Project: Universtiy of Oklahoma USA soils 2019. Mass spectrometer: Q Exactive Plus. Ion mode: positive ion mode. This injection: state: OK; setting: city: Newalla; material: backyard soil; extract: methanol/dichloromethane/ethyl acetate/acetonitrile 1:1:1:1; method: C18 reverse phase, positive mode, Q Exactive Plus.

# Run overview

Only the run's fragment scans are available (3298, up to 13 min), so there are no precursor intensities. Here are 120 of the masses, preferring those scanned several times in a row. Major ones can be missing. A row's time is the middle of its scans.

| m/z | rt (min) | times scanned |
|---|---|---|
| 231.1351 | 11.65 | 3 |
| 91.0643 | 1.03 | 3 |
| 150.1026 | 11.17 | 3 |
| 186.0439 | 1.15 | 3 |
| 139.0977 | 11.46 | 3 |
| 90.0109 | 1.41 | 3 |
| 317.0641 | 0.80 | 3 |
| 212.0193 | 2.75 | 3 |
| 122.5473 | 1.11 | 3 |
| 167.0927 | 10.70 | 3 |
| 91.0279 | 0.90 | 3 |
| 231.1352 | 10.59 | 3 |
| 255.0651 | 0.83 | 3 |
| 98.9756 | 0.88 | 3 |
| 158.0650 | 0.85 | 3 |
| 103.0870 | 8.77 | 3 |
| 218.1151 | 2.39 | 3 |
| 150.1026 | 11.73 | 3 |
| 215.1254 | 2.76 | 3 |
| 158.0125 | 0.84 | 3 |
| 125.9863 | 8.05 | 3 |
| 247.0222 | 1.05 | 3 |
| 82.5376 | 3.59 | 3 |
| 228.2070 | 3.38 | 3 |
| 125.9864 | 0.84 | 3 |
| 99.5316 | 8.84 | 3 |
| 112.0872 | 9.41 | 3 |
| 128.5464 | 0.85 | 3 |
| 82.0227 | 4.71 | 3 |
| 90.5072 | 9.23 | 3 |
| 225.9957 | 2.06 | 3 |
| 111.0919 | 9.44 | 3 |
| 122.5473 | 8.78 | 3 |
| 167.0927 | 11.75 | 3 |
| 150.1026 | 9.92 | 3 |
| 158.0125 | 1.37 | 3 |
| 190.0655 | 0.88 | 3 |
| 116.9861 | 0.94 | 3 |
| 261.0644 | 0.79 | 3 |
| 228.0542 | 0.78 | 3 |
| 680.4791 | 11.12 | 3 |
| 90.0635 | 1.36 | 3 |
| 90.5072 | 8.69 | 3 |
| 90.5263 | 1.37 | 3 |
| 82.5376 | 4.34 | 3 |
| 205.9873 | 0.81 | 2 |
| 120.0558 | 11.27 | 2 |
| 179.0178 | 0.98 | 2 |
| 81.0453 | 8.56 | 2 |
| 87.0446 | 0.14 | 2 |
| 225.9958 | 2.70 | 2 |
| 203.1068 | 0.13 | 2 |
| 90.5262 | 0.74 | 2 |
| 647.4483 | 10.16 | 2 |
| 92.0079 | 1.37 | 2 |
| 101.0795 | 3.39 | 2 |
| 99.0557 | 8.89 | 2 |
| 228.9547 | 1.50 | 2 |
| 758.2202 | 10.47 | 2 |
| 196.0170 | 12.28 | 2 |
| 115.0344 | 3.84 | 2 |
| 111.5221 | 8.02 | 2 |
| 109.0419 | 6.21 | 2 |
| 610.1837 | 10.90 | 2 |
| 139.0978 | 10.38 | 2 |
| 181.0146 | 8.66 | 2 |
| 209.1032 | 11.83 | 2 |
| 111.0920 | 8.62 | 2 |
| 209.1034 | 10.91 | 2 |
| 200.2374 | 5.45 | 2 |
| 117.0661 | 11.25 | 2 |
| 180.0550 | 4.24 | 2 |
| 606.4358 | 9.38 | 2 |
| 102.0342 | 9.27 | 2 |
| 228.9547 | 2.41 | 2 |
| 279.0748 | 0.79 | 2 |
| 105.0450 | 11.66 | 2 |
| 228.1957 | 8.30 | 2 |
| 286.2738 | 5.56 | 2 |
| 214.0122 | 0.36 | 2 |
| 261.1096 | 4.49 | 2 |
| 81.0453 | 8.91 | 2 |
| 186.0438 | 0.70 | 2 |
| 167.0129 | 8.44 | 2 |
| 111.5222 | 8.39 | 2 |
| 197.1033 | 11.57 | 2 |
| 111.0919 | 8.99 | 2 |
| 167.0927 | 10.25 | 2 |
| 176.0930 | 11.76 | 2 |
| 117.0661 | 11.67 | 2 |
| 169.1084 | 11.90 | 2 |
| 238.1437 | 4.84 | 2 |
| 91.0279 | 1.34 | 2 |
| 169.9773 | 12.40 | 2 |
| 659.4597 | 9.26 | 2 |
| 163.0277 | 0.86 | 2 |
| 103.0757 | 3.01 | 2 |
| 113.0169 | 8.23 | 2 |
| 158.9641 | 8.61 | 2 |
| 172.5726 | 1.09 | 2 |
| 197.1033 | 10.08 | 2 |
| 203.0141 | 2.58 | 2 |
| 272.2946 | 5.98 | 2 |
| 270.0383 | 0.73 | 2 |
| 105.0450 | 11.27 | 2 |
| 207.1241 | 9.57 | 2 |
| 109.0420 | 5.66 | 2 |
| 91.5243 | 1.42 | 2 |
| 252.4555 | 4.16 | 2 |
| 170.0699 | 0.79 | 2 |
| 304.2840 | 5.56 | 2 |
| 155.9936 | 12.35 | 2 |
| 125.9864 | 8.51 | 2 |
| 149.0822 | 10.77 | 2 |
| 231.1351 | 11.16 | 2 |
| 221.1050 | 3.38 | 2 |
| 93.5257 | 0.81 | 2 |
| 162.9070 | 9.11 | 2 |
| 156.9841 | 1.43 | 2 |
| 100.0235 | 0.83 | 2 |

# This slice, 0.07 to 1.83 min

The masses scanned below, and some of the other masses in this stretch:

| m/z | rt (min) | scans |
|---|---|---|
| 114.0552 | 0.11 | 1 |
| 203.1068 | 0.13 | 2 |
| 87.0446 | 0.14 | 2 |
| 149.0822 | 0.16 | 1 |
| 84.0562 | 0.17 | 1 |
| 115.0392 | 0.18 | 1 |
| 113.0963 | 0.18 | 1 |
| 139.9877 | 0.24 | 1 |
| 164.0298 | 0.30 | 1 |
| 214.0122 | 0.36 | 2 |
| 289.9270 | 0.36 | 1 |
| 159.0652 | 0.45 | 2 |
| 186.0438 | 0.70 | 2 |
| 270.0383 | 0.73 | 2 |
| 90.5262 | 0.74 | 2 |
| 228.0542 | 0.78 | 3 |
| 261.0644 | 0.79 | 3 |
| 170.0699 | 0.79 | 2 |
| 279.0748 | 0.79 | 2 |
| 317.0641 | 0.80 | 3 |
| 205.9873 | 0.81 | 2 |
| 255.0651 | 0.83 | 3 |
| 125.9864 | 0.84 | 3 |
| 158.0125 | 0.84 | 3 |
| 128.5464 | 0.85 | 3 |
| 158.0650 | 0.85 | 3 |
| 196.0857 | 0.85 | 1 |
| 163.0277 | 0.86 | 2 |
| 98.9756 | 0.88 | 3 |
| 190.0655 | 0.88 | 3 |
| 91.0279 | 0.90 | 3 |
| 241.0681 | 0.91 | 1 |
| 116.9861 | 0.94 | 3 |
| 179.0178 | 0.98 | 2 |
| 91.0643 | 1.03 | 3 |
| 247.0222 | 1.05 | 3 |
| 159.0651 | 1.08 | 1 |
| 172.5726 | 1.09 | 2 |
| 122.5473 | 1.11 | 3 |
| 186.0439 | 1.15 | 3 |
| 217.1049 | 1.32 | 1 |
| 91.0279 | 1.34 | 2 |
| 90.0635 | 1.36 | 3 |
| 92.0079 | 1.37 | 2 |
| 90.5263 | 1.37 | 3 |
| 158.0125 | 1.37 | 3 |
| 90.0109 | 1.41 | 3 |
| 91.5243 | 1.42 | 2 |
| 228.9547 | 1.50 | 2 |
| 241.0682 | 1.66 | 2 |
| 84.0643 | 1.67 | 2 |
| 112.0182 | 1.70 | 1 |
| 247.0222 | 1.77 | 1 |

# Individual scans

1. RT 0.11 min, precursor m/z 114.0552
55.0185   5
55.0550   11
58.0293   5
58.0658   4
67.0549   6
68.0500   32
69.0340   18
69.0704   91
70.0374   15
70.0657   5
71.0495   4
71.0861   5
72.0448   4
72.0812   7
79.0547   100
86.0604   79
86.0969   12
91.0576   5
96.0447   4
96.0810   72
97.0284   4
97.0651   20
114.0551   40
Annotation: Likely formula C5H7NO2 ([M+H]+, ion C5H8NO2+).

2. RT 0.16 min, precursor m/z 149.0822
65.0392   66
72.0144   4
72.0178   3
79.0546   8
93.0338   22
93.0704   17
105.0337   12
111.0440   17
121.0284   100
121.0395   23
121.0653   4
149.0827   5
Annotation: The ion is C7H9N4+. A better scan would help confirm this.

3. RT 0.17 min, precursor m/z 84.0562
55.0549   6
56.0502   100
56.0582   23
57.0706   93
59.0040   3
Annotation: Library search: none. No confident formula. Fragments with one fitting formula: 56.0502 C3H6N+, 55.0549 C4H7+.

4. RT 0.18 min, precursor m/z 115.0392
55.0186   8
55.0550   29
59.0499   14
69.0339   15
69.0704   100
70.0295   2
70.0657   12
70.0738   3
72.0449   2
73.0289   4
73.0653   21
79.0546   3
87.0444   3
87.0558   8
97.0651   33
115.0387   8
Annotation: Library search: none. No confident formula. Losses from the precursor: CH2O2 to 69.0339. Fragments with one fitting formula: 69.0339 C4H5O+, 59.0499 C3H7O+, 55.0550 C4H7+, 55.0186 C3H3O+.

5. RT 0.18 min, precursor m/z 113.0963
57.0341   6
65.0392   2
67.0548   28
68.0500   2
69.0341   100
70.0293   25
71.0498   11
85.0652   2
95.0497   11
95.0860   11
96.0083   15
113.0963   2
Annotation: Likely formula C7H12O ([M+H]+, ion C7H13O+).
Fragment ions:
- 113.0963 = precursor
- 95.0860 = C7H11+
- 71.0498 = C4H7O+
- 69.0341 = C4H5O+
- 67.0548 = C5H7+
- 57.0341 = C3H5O+
Candidates for C7H12O [M+H]+, with the chance of each:
- 4-Heptenal, CCC=CCCC=O (0.26)
- 2-methylcyclohexanone, CC1CCCCC1=O (0.07)
- 1-Hepten-3-one, C=CC(=O)CCCC (0.05)
- 1,6-Heptadien-4-ol, C=CCC(O)CC=C (0.03)
- other (0.59)

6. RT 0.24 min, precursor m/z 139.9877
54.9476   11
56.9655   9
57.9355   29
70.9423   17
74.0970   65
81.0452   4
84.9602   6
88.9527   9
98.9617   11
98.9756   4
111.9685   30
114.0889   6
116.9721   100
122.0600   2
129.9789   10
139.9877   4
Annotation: Reads as inorganic or metal-containing ion.

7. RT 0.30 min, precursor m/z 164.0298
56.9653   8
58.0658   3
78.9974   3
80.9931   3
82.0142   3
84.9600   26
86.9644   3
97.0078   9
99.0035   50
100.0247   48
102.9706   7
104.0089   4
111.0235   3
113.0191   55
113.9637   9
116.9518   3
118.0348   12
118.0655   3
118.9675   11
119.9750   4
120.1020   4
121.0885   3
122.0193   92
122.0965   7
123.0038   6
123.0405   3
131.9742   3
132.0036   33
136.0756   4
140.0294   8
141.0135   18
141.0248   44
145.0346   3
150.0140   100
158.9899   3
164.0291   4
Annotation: Probably not a sample metabolite as such: magnesium adduct ion, MgC5H9O3Na+.

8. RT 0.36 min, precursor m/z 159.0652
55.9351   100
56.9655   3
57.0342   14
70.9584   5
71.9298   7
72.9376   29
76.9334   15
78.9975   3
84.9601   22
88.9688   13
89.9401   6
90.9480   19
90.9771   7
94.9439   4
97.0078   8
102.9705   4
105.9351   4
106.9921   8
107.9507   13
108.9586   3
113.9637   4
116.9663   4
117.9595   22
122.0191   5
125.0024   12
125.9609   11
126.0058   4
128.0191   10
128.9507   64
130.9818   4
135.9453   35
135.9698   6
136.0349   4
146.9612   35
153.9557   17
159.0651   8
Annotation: Best ion formula, uncertain: C7H11O4+. A better scan would help confirm this. Some main peaks are unassigned, so the spectrum may be mixed.

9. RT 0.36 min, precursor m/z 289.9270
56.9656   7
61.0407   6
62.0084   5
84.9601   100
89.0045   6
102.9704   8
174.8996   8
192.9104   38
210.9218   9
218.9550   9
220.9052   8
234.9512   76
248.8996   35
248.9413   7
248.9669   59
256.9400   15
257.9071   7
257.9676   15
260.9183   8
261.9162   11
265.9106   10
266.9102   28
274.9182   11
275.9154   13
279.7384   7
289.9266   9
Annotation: Reads as inorganic or metal-containing ion.

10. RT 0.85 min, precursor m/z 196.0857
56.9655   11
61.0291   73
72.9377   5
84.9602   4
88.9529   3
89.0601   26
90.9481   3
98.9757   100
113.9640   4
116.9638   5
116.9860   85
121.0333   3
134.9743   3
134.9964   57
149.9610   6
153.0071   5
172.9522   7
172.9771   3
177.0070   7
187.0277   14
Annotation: Probably not a sample metabolite as such: calcium adduct ion, CaC5H18NO4+.

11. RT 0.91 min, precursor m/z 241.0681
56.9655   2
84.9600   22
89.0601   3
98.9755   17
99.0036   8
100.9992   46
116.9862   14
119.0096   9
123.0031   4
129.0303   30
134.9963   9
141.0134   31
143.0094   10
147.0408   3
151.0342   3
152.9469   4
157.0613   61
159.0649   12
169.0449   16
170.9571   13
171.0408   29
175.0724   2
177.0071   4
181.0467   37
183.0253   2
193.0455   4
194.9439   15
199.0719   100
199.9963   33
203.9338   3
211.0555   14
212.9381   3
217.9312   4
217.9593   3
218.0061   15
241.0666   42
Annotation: The ion is C9H14NaO6+.

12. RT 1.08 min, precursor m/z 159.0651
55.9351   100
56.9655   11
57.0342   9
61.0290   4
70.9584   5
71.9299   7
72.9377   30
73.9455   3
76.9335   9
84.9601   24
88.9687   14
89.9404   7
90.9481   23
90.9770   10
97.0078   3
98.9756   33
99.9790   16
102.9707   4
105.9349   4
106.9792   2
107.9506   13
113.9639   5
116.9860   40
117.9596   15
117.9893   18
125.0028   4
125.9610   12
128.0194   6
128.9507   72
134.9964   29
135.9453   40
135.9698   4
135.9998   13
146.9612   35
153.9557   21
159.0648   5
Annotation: Best ion formula, uncertain: C7H11O4+. The call may need more than this one scan. Some main peaks are unassigned, so the spectrum may be mixed.

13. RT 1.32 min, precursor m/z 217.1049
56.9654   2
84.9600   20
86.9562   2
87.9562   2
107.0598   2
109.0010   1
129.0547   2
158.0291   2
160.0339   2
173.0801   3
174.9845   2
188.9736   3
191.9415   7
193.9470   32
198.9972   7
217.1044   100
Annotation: Reads as inorganic or metal-containing ion.

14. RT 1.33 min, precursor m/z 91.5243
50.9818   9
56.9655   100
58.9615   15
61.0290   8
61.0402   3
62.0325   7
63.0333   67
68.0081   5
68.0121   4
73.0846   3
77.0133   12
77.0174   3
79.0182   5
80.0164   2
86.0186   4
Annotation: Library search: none. No confident formula.

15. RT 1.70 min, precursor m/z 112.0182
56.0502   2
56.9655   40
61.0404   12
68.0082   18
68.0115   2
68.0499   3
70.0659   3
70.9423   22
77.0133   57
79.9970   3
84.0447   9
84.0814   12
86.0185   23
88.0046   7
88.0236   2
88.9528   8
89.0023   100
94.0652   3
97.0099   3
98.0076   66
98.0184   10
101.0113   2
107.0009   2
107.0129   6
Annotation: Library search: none. No confident formula.

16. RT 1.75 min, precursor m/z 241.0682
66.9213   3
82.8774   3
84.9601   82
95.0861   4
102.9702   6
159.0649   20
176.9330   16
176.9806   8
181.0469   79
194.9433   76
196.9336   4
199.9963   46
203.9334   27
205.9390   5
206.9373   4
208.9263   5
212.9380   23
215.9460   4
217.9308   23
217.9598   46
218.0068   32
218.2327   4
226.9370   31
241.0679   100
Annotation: The ion is C9H14NaO6+. Some main peaks are unassigned, so the spectrum may be mixed.

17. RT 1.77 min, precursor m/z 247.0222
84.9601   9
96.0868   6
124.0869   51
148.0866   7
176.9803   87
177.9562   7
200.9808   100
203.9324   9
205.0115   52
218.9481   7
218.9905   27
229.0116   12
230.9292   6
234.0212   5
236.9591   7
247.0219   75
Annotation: Reads as inorganic or metal-containing ion.

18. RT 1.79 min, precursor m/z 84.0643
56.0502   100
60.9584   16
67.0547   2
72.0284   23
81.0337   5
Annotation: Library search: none. No confident formula.

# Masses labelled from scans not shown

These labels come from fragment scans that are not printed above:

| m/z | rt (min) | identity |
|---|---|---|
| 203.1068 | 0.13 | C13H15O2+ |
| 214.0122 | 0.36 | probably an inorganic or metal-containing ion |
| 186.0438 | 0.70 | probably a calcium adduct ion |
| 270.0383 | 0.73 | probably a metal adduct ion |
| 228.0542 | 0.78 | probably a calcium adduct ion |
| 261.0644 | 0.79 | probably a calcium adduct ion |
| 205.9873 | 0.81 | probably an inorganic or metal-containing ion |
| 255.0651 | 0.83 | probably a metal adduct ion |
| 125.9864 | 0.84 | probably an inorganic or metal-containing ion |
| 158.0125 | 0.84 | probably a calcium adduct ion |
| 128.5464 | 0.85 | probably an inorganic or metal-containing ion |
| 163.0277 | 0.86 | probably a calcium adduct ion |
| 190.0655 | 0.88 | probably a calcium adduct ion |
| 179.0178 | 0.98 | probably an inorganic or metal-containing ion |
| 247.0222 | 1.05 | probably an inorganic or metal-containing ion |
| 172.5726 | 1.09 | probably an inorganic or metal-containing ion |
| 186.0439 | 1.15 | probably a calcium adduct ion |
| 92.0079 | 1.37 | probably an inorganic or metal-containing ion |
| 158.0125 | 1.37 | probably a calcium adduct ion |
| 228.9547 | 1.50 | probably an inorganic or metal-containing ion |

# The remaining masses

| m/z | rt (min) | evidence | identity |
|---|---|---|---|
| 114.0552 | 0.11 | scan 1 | probably C5H7NO2 [M+H]+ |
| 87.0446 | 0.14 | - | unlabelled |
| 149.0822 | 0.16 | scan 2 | probably C7H9N4+ |
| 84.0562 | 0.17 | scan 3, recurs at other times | unlabelled (perhaps background, or a peak's tail) |
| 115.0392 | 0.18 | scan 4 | unlabelled |
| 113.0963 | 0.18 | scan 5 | probably C7H12O [M+H]+ |
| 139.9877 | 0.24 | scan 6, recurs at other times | probably an inorganic or metal-containing ion (perhaps background, or a peak's tail) |
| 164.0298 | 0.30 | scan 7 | probably a magnesium adduct ion |
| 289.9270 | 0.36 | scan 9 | probably an inorganic or metal-containing ion |
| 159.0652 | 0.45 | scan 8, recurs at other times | tentatively C7H11O4+ (the spectrum may be mixed) (perhaps background, or a peak's tail) |
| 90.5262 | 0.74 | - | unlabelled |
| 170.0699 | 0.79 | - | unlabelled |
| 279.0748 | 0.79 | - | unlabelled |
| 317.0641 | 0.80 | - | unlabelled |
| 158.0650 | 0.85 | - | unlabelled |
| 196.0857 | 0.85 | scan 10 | probably a calcium adduct ion |
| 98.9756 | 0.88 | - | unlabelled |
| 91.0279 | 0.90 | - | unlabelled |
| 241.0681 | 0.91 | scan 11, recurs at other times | probably C9H14NaO6+ (perhaps background, or a peak's tail) |
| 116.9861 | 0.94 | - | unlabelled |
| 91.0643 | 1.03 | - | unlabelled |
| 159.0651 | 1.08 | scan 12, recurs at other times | tentatively C7H11O4+ (the spectrum may be mixed) (perhaps background, or a peak's tail) |
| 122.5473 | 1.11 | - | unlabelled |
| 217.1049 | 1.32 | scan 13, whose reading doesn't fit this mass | unlabelled |
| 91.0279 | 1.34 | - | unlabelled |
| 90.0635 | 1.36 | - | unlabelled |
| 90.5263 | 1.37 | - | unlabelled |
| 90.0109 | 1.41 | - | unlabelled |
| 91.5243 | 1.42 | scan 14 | unlabelled |
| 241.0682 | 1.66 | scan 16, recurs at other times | probably C9H14NaO6+ (the spectrum may be mixed) (perhaps background, or a peak's tail) |
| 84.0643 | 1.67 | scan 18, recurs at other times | unlabelled (perhaps background, or a peak's tail) |
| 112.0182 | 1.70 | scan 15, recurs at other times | unlabelled (perhaps background, or a peak's tail) |
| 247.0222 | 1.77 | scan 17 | probably an inorganic or metal-containing ion |